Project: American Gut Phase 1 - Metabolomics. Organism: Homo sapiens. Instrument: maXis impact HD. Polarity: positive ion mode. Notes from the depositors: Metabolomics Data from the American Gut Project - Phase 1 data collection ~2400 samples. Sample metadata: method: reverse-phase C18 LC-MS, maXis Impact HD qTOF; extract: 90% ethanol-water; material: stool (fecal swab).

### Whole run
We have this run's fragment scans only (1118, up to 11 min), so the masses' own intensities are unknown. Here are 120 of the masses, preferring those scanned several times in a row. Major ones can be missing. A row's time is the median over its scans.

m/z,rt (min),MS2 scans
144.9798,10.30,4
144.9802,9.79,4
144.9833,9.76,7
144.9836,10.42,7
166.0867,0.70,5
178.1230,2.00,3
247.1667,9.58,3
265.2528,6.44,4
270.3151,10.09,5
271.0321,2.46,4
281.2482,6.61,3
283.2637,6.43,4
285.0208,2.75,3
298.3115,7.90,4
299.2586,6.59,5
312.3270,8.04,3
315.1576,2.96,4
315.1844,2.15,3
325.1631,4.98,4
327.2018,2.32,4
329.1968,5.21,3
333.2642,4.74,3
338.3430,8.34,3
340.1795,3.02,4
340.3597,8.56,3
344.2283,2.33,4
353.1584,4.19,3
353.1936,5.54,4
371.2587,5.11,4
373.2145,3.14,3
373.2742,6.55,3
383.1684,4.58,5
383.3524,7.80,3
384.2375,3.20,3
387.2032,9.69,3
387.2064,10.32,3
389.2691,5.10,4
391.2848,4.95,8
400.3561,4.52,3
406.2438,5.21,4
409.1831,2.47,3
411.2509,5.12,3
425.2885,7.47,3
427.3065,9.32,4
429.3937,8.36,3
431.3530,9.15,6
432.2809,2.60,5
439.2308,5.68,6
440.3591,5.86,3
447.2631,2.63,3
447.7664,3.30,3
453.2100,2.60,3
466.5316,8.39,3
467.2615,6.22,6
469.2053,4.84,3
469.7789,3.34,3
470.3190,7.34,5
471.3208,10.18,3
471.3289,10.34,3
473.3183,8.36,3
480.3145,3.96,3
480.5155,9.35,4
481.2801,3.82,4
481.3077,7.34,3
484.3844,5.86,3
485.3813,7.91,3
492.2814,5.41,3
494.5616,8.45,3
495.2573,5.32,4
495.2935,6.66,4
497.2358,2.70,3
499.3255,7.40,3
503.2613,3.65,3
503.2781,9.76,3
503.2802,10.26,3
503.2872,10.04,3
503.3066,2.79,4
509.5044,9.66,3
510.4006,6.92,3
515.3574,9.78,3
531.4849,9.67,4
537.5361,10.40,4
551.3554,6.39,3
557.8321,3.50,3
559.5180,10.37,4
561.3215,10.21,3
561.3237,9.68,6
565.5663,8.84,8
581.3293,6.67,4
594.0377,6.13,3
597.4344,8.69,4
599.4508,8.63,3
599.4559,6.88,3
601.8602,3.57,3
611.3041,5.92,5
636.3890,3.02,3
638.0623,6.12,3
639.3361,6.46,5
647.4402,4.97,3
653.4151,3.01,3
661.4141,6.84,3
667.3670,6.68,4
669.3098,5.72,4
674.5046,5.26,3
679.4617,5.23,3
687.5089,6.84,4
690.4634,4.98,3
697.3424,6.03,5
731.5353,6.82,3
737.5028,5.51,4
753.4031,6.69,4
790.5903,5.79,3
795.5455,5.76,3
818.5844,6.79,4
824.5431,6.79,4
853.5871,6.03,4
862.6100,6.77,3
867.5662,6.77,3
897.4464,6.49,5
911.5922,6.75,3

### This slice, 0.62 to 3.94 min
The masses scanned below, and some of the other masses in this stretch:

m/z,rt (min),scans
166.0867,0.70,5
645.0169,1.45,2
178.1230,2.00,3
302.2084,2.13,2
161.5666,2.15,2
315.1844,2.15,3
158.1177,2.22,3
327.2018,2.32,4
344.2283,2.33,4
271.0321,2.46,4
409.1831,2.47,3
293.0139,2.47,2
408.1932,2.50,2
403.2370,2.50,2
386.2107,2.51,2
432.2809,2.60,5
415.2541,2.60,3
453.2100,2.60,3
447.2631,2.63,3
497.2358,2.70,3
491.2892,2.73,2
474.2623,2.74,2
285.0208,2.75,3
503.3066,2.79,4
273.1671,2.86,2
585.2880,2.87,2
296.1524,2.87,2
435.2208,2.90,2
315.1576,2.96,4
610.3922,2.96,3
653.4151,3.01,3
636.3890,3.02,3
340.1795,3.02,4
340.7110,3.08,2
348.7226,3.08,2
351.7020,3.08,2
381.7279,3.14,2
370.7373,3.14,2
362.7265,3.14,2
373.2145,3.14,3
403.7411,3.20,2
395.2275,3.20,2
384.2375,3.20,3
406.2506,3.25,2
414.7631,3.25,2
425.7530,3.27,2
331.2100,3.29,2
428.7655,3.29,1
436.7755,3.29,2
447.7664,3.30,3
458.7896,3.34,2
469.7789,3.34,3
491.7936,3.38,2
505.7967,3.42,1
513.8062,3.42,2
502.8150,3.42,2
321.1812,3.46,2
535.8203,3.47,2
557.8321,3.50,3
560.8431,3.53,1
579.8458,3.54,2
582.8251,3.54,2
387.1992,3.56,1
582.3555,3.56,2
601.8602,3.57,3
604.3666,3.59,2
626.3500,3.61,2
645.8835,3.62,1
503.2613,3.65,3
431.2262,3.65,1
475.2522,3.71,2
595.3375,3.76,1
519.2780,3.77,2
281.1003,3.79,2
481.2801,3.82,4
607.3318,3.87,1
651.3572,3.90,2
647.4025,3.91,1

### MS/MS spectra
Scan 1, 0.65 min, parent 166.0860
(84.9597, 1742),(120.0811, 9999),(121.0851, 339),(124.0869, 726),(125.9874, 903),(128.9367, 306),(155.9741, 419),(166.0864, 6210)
Tentatively Phenylalanine, NC(Cc1ccccc1)C(=O)O (C9H11NO2, [M+H]+). A better scan would help confirm this.
Candidates for C9H11NO2 [M+H]+, with the chance of each: Phenylalanine, NC(Cc1ccccc1)C(=O)O, p=0.67; other, p=0.33
Annotated peaks: 120.0811: C8H10N+ loss of CH2O2; 166.0864: C9H12NO2+ (precursor)

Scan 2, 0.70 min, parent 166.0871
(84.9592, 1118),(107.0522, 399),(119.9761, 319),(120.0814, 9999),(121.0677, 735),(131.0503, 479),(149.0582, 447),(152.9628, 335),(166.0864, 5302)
Tentatively Phenylalanine, NC(Cc1ccccc1)C(=O)O (C9H11NO2, [M+H]+). A better scan would help confirm this.
Candidates for C9H11NO2 [M+H]+, with the chance of each: Phenylalanine, NC(Cc1ccccc1)C(=O)O, p=0.69; other, p=0.31
Annotated peaks: 120.0814: C8H10N+ loss of CH2O2; 166.0864: C9H12NO2+ (precursor)

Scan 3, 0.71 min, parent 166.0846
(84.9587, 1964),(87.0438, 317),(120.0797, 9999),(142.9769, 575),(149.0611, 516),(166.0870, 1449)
The ion is C9H12NO2+.
Annotated peaks: 120.0797: C8H10N+ loss of CH2O2; 166.0870: C9H12NO2+ (precursor)

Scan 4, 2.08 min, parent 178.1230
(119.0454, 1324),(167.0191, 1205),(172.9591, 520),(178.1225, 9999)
Best ion formula, uncertain: C11H16NO+. A better scan would help confirm this.

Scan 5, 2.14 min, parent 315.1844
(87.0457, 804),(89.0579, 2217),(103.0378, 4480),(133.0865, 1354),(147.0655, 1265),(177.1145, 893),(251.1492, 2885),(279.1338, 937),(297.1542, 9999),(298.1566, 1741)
Probably not a sample metabolite as such: magnesium adduct ion, MgC15H31O3S+.

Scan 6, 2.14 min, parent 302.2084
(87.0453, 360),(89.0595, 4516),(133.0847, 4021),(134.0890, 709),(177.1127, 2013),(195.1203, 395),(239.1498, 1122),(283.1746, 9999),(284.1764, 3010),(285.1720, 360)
Best ion formula, uncertain: C14H28N3O4+. A better scan would help confirm this. Some main peaks are unassigned, so the spectrum may be mixed.

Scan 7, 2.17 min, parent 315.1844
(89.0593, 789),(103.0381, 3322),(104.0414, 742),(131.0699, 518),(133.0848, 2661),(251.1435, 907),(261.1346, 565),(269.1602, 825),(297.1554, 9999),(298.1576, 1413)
Probably not a sample metabolite as such: magnesium adduct ion, MgC15H31O3S+.

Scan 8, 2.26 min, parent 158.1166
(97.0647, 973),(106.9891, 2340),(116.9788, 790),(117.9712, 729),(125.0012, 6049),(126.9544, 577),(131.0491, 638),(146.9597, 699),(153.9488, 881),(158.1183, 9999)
The ion is C8H16NO2+. A better scan would help confirm this.

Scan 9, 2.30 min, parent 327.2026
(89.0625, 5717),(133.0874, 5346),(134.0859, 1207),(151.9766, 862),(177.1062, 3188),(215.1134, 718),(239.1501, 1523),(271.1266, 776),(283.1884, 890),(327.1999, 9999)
Best ion formula, uncertain: C14H31O8+. A better scan would help confirm this. Some main peaks are unassigned, so the spectrum may be mixed.

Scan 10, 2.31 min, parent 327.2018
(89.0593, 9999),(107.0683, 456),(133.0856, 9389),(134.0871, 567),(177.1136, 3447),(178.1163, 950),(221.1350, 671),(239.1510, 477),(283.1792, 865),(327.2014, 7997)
C14H30O8, seen as [M+H]+; assigned to heptaethylene glycol, OCCOCCOCCOCCOCCOCCOCCO. Likely class: Organooxygen compounds. A better scan would help confirm this.
Candidates for C14H30O8 [M+H]+, with the chance of each: heptaethylene glycol, OCCOCCOCCOCCOCCOCCOCCO, p=0.92; other, p=0.08
Annotated peaks: 89.0593: C4H9O2+ (*CCOCCO); 133.0856: C6H13O3+ (*CCOCCOCCO); 327.2014: C14H31O8+ (precursor)

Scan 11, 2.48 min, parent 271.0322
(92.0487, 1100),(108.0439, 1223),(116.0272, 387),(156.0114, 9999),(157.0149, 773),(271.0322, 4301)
C9H10N4O2S2, seen as [M+H]+. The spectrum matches sulfamethizole, Cc1nnc(NS(=O)(=O)c2ccc(N)cc2)s1 (MSI level 2). Compound class: Benzene and substituted derivatives.
Annotated peaks: 92.0487: C6H6N+ (*c1ccc(N)cc1); 108.0439: C6H6NO+; 116.0272: C3H6N3S+; 156.0114: C6H6NO2S+ (*S(=O)(=O)c1ccc(N)cc1); 271.0322: C9H11N4O2S2+ (precursor)

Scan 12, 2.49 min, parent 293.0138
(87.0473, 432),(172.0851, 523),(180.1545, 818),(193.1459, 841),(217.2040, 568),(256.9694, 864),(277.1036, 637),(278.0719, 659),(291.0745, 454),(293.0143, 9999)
Elutes with scan 11, and the two masses fit one molecule, C9H10N4O2S2, as [M+H]+ there and [M+Na]+ here. That would make the ion C9H10N4NaO2S2+.

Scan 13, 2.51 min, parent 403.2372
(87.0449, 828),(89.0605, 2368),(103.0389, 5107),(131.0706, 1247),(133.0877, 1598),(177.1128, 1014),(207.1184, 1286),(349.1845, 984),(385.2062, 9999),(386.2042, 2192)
Probably not a sample metabolite as such: magnesium adduct ion, MgC14H36N4O6Na+.

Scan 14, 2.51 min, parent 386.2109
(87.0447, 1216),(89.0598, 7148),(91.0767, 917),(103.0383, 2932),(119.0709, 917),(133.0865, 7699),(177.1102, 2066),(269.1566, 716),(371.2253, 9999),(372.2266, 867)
Probably not a sample metabolite as such: magnesium adduct ion, MgC13H34N2O9+.

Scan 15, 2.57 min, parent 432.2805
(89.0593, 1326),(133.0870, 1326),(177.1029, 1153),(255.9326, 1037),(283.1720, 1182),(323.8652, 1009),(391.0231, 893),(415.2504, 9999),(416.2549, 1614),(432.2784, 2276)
[M+NH4]+ of C18H38O10, probably Nonaethylene glycol, OCCOCCOCCOCCOCCOCCOCCOCCOCCO. Likely class: Organooxygen compounds. A better scan would help confirm this.
Candidates for C18H38O10 [M+NH4]+, with the chance of each: Nonaethylene glycol, OCCOCCOCCOCCOCCOCCOCCOCCOCCO, p=0.81; other, p=0.19
Annotated peaks: 89.0593: C4H9O2+ (*CCOCCO); 415.2504: C18H39O10+ loss of NH3; 432.2784: C18H42NO10+ (precursor)

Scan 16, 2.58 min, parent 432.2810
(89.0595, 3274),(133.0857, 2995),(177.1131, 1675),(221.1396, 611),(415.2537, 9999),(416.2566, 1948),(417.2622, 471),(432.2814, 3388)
[M+NH4]+ of C18H38O10, probably Nonaethylene glycol, OCCOCCOCCOCCOCCOCCOCCOCCOCCO. Likely class: Organooxygen compounds.
Candidates for C18H38O10 [M+NH4]+, with the chance of each: Nonaethylene glycol, OCCOCCOCCOCCOCCOCCOCCOCCOCCO, p=0.87; other, p=0.13
Annotated peaks: 89.0595: C4H9O2+ (*CCOCCO); 133.0857: C6H13O3+ (*CCOCCOCCO); 415.2537: C18H39O10+ loss of NH3; 432.2814: C18H42NO10+ (precursor)

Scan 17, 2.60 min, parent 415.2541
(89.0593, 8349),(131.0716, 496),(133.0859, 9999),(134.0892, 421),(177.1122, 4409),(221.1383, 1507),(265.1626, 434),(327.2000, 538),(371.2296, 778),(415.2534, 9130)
Comes out with scan 15, and the two masses fit one molecule, C18H38O10, as [M+NH4]+ there and [M+H]+ here. Putatively Nonaethylene glycol (C18H38O10, [M+H]+): OCCOCCOCCOCCOCCOCCOCCOCCOCCO.
Annotated peaks: 89.0593: C4H9O2+ (*CCOCCO); 133.0859: C6H13O3+ (*CCOCCOCCO); 177.1122: C8H17O4+ (*CCOCCOCCOCCO); 221.1383: C10H21O5+ (*CCOCCOCCOCCOCCO); 265.1626: C12H25O6+ (*CCOCCOCCOCCOCCOCCO); 327.2000: C14H31O8+ (*OCCOCCOCCOCCOCCOCCOCCO); 415.2534: C18H39O10+ (precursor)

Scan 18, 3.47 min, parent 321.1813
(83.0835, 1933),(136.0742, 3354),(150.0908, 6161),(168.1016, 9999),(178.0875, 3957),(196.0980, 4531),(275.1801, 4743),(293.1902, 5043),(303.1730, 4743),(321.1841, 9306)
Unassigned.

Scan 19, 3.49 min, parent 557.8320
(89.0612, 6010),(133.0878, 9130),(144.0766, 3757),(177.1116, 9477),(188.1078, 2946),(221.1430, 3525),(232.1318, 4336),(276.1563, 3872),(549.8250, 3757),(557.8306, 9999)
No confident match or formula.

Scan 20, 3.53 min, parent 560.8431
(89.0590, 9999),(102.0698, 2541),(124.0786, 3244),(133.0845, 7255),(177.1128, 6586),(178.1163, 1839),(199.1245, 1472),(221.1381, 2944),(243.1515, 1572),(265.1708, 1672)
Small ions: 89.0590 C4H9O2+. Possible markers: 89.0590 (polyethylene glycol unit).

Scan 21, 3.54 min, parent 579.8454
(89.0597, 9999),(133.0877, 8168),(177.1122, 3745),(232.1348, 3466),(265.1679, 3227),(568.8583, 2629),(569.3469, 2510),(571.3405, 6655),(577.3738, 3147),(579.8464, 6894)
Small ions: 89.0597 C4H9O2+. Possible markers: 89.0597 (polyethylene glycol unit).

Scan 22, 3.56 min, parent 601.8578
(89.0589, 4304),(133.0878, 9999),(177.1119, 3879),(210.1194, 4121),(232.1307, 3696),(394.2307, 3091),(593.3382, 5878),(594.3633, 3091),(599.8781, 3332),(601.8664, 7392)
Small ions: 89.0589 C4H9O2+. Possible markers: 89.0589 (polyethylene glycol unit).

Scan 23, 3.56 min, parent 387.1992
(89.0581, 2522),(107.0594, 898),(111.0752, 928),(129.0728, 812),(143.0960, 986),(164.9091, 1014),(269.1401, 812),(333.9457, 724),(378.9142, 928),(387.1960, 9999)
The ion is C17H32NaO8+. Another ion of the same compound would help confirm this.

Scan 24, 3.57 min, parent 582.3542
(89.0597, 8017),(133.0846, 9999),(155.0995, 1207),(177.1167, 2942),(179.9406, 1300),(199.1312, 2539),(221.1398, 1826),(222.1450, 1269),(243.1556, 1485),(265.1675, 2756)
Small ions: 89.0597 C4H9O2+. Possible markers: 89.0597 (polyethylene glycol unit).

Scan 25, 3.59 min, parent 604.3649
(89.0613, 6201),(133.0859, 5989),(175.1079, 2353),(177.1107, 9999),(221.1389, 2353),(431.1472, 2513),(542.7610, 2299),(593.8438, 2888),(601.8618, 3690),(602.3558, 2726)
Best ion formula, uncertain: C30H54NO11+. A better scan would help confirm this.

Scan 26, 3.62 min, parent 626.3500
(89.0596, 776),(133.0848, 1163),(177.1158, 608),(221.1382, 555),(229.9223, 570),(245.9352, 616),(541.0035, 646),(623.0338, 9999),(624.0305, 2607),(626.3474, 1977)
Best ion formula, uncertain: C30H53NNaO11+. Another ion of the same compound would help confirm this. Some main peaks are unassigned, so the spectrum may be mixed.

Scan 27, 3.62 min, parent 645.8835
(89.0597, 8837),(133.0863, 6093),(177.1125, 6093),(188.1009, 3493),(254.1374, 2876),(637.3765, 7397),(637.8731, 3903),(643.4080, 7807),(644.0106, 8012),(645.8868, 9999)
Small ions: 133.0863 C6H13O3+, 89.0597 C4H9O2+. Possible markers: 133.0863 (polyethylene glycol unit), 89.0597 (polyethylene glycol unit).

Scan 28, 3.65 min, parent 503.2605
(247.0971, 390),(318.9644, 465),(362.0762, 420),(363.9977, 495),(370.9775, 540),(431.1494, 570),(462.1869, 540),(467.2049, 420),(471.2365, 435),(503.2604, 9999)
Best ion formula, uncertain: C26H40NaO8+.

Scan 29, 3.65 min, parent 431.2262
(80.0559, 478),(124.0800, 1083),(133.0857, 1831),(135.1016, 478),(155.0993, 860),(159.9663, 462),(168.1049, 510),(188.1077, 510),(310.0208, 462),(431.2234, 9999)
Best ion formula, uncertain: C19H36NaO9+. Another ion of the same compound would help confirm this.

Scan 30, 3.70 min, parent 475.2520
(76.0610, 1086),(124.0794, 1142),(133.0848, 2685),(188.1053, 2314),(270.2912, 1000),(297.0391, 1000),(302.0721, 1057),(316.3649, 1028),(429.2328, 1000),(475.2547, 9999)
Unassigned.

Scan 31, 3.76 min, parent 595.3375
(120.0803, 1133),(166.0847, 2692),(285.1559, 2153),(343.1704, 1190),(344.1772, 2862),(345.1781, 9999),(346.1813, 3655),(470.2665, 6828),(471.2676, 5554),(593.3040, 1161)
Small ions: 120.0803 C8H10N+.

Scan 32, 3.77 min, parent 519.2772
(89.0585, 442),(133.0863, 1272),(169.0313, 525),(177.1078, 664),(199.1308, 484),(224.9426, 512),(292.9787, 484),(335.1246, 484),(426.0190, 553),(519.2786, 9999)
Best ion formula, uncertain: C25H43O11+. A better scan would help confirm this.

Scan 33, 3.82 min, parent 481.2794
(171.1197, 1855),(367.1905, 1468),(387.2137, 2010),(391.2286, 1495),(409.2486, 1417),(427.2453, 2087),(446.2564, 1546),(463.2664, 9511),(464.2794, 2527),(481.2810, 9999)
Precursor loses H2O to 463.2664, 3 H2O to 427.2453.

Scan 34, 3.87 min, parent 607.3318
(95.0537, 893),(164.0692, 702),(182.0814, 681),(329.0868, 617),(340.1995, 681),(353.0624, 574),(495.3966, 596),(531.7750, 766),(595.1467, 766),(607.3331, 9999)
Best ion formula, uncertain: C29H51O13+. A better scan would help confirm this.

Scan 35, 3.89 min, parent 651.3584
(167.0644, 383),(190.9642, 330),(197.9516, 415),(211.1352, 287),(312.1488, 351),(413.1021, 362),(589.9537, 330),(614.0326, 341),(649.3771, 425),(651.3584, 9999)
Best ion formula, uncertain: C29H56NaO14+. Another ion of the same compound would help confirm this.

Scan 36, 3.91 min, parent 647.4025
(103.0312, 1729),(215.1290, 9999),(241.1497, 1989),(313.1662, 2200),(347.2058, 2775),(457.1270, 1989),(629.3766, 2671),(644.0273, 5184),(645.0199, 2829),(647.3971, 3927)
Unknown.

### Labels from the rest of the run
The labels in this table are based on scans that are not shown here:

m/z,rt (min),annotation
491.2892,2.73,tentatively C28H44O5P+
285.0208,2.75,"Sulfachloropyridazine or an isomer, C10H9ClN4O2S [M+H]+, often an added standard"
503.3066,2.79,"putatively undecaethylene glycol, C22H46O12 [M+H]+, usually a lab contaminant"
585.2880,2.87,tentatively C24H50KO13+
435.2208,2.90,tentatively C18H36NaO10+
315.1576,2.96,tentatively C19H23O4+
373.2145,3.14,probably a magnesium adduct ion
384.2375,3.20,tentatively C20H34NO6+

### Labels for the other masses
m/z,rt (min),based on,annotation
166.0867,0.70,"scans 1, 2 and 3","tentatively Phenylalanine, C9H11NO2 [M+H]+"
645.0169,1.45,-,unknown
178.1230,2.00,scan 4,tentatively C11H16NO+
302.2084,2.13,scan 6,tentatively C14H28N3O4+ (the spectrum may be mixed)
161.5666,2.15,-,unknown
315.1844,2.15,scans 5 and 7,probably a magnesium adduct ion
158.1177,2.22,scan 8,probably C8H16NO2+
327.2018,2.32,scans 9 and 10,"likely heptaethylene glycol, C14H30O8 [M+H]+, usually a lab contaminant"
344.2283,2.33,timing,"probably [M+NH4]+ of the molecule that gives 327.2018 (likely heptaethylene glycol), usually a lab contaminant"
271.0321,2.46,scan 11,"putatively sulfamethizole, C9H10N4O2S2 [M+H]+, often an added standard"
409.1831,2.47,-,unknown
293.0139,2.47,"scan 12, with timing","probably [M+Na]+ of the molecule that gives 271.0321 (putatively sulfamethizole), often an added standard"
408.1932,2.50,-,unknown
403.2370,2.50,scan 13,probably a magnesium adduct ion
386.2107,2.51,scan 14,probably a magnesium adduct ion
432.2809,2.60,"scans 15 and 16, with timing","probably [M+NH4]+ of the molecule that gives 415.2541 (putatively Nonaethylene glycol), usually a lab contaminant"
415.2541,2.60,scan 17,"putatively Nonaethylene glycol, C18H38O10 [M+H]+, usually a lab contaminant"
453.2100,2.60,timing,"probably [M+K]+ of the molecule that gives 415.2541 (putatively Nonaethylene glycol), usually a lab contaminant"
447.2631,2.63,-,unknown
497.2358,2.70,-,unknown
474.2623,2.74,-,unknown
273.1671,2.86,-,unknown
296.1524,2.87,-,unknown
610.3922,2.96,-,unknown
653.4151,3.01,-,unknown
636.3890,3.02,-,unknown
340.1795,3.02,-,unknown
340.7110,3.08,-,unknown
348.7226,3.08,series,"likely a PEG-type polymer or detergent, in a series with steps of C2H4O"
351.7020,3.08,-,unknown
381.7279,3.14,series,"likely a PEG-type polymer or detergent, in a series with steps of C2H4O"
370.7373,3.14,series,"likely a PEG-type polymer or detergent, in a series with steps of C2H4O"
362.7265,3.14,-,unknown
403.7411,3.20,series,"likely a PEG-type polymer or detergent, in a series with steps of C2H4O"
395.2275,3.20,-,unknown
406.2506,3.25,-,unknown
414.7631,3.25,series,"likely a PEG-type polymer or detergent, in a series with steps of C2H4O"
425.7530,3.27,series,"likely a PEG-type polymer or detergent, in a series with steps of C2H4O"
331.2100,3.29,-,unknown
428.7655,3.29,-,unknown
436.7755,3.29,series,"likely a PEG-type polymer or detergent, in a series with steps of C2H4O"
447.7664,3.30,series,"likely a PEG-type polymer or detergent, in a series with steps of C2H4O"
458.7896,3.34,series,"likely a PEG-type polymer or detergent, in a series with steps of C2H4O"
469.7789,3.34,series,"likely a PEG-type polymer or detergent, in a series with steps of C2H4O"
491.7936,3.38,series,"likely a PEG-type polymer or detergent, in a series with steps of C2H4O"
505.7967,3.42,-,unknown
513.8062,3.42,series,"likely a PEG-type polymer or detergent, in a series with steps of C2H4O"
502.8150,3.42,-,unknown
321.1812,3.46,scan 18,unknown
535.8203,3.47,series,"likely a PEG-type polymer or detergent, in a series with steps of C2H4O"
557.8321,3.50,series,"likely a PEG-type polymer or detergent, in a series with steps of C2H4O"
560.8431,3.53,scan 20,unknown
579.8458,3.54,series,"likely a PEG-type polymer or detergent, in a series with steps of C2H4O"
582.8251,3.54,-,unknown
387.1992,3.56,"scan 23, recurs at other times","probably C17H32NaO8+ (perhaps background, or a peak's tail)"
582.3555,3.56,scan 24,unknown
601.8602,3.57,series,"likely a PEG-type polymer or detergent, in a series with steps of C2H4O"
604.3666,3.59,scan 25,tentatively C30H54NO11+
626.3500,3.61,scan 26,tentatively C30H53NNaO11+ (the spectrum may be mixed)
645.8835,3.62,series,"likely a PEG-type polymer or detergent, in a series with steps of C2H4O"
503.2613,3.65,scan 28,tentatively C26H40NaO8+
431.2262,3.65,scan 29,tentatively C19H36NaO9+
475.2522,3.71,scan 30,unknown
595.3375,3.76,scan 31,unknown
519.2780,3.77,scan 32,tentatively C25H43O11+
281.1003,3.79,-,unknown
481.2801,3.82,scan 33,unknown
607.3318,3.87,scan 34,tentatively C29H51O13+
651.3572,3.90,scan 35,tentatively C29H56NaO14+
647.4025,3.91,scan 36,unknown

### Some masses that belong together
- At 2.32 min, 2 masses probably come from one molecule, likely heptaethylene glycol (C14H30O8), usually a lab contaminant: 327.2018 [M+H]+ and 344.2283 [M+NH4]+.
- At 2.46 min, 2 masses probably come from one molecule, putatively sulfamethizole (C9H10N4O2S2), often an added standard: 271.0321 [M+H]+ and 293.0139 [M+Na]+.
- At 2.60 min, 3 masses probably come from one molecule, putatively Nonaethylene glycol (C18H38O10), usually a lab contaminant: 415.2541 [M+H]+, 432.2809 [M+NH4]+ and 453.2100 [M+K]+.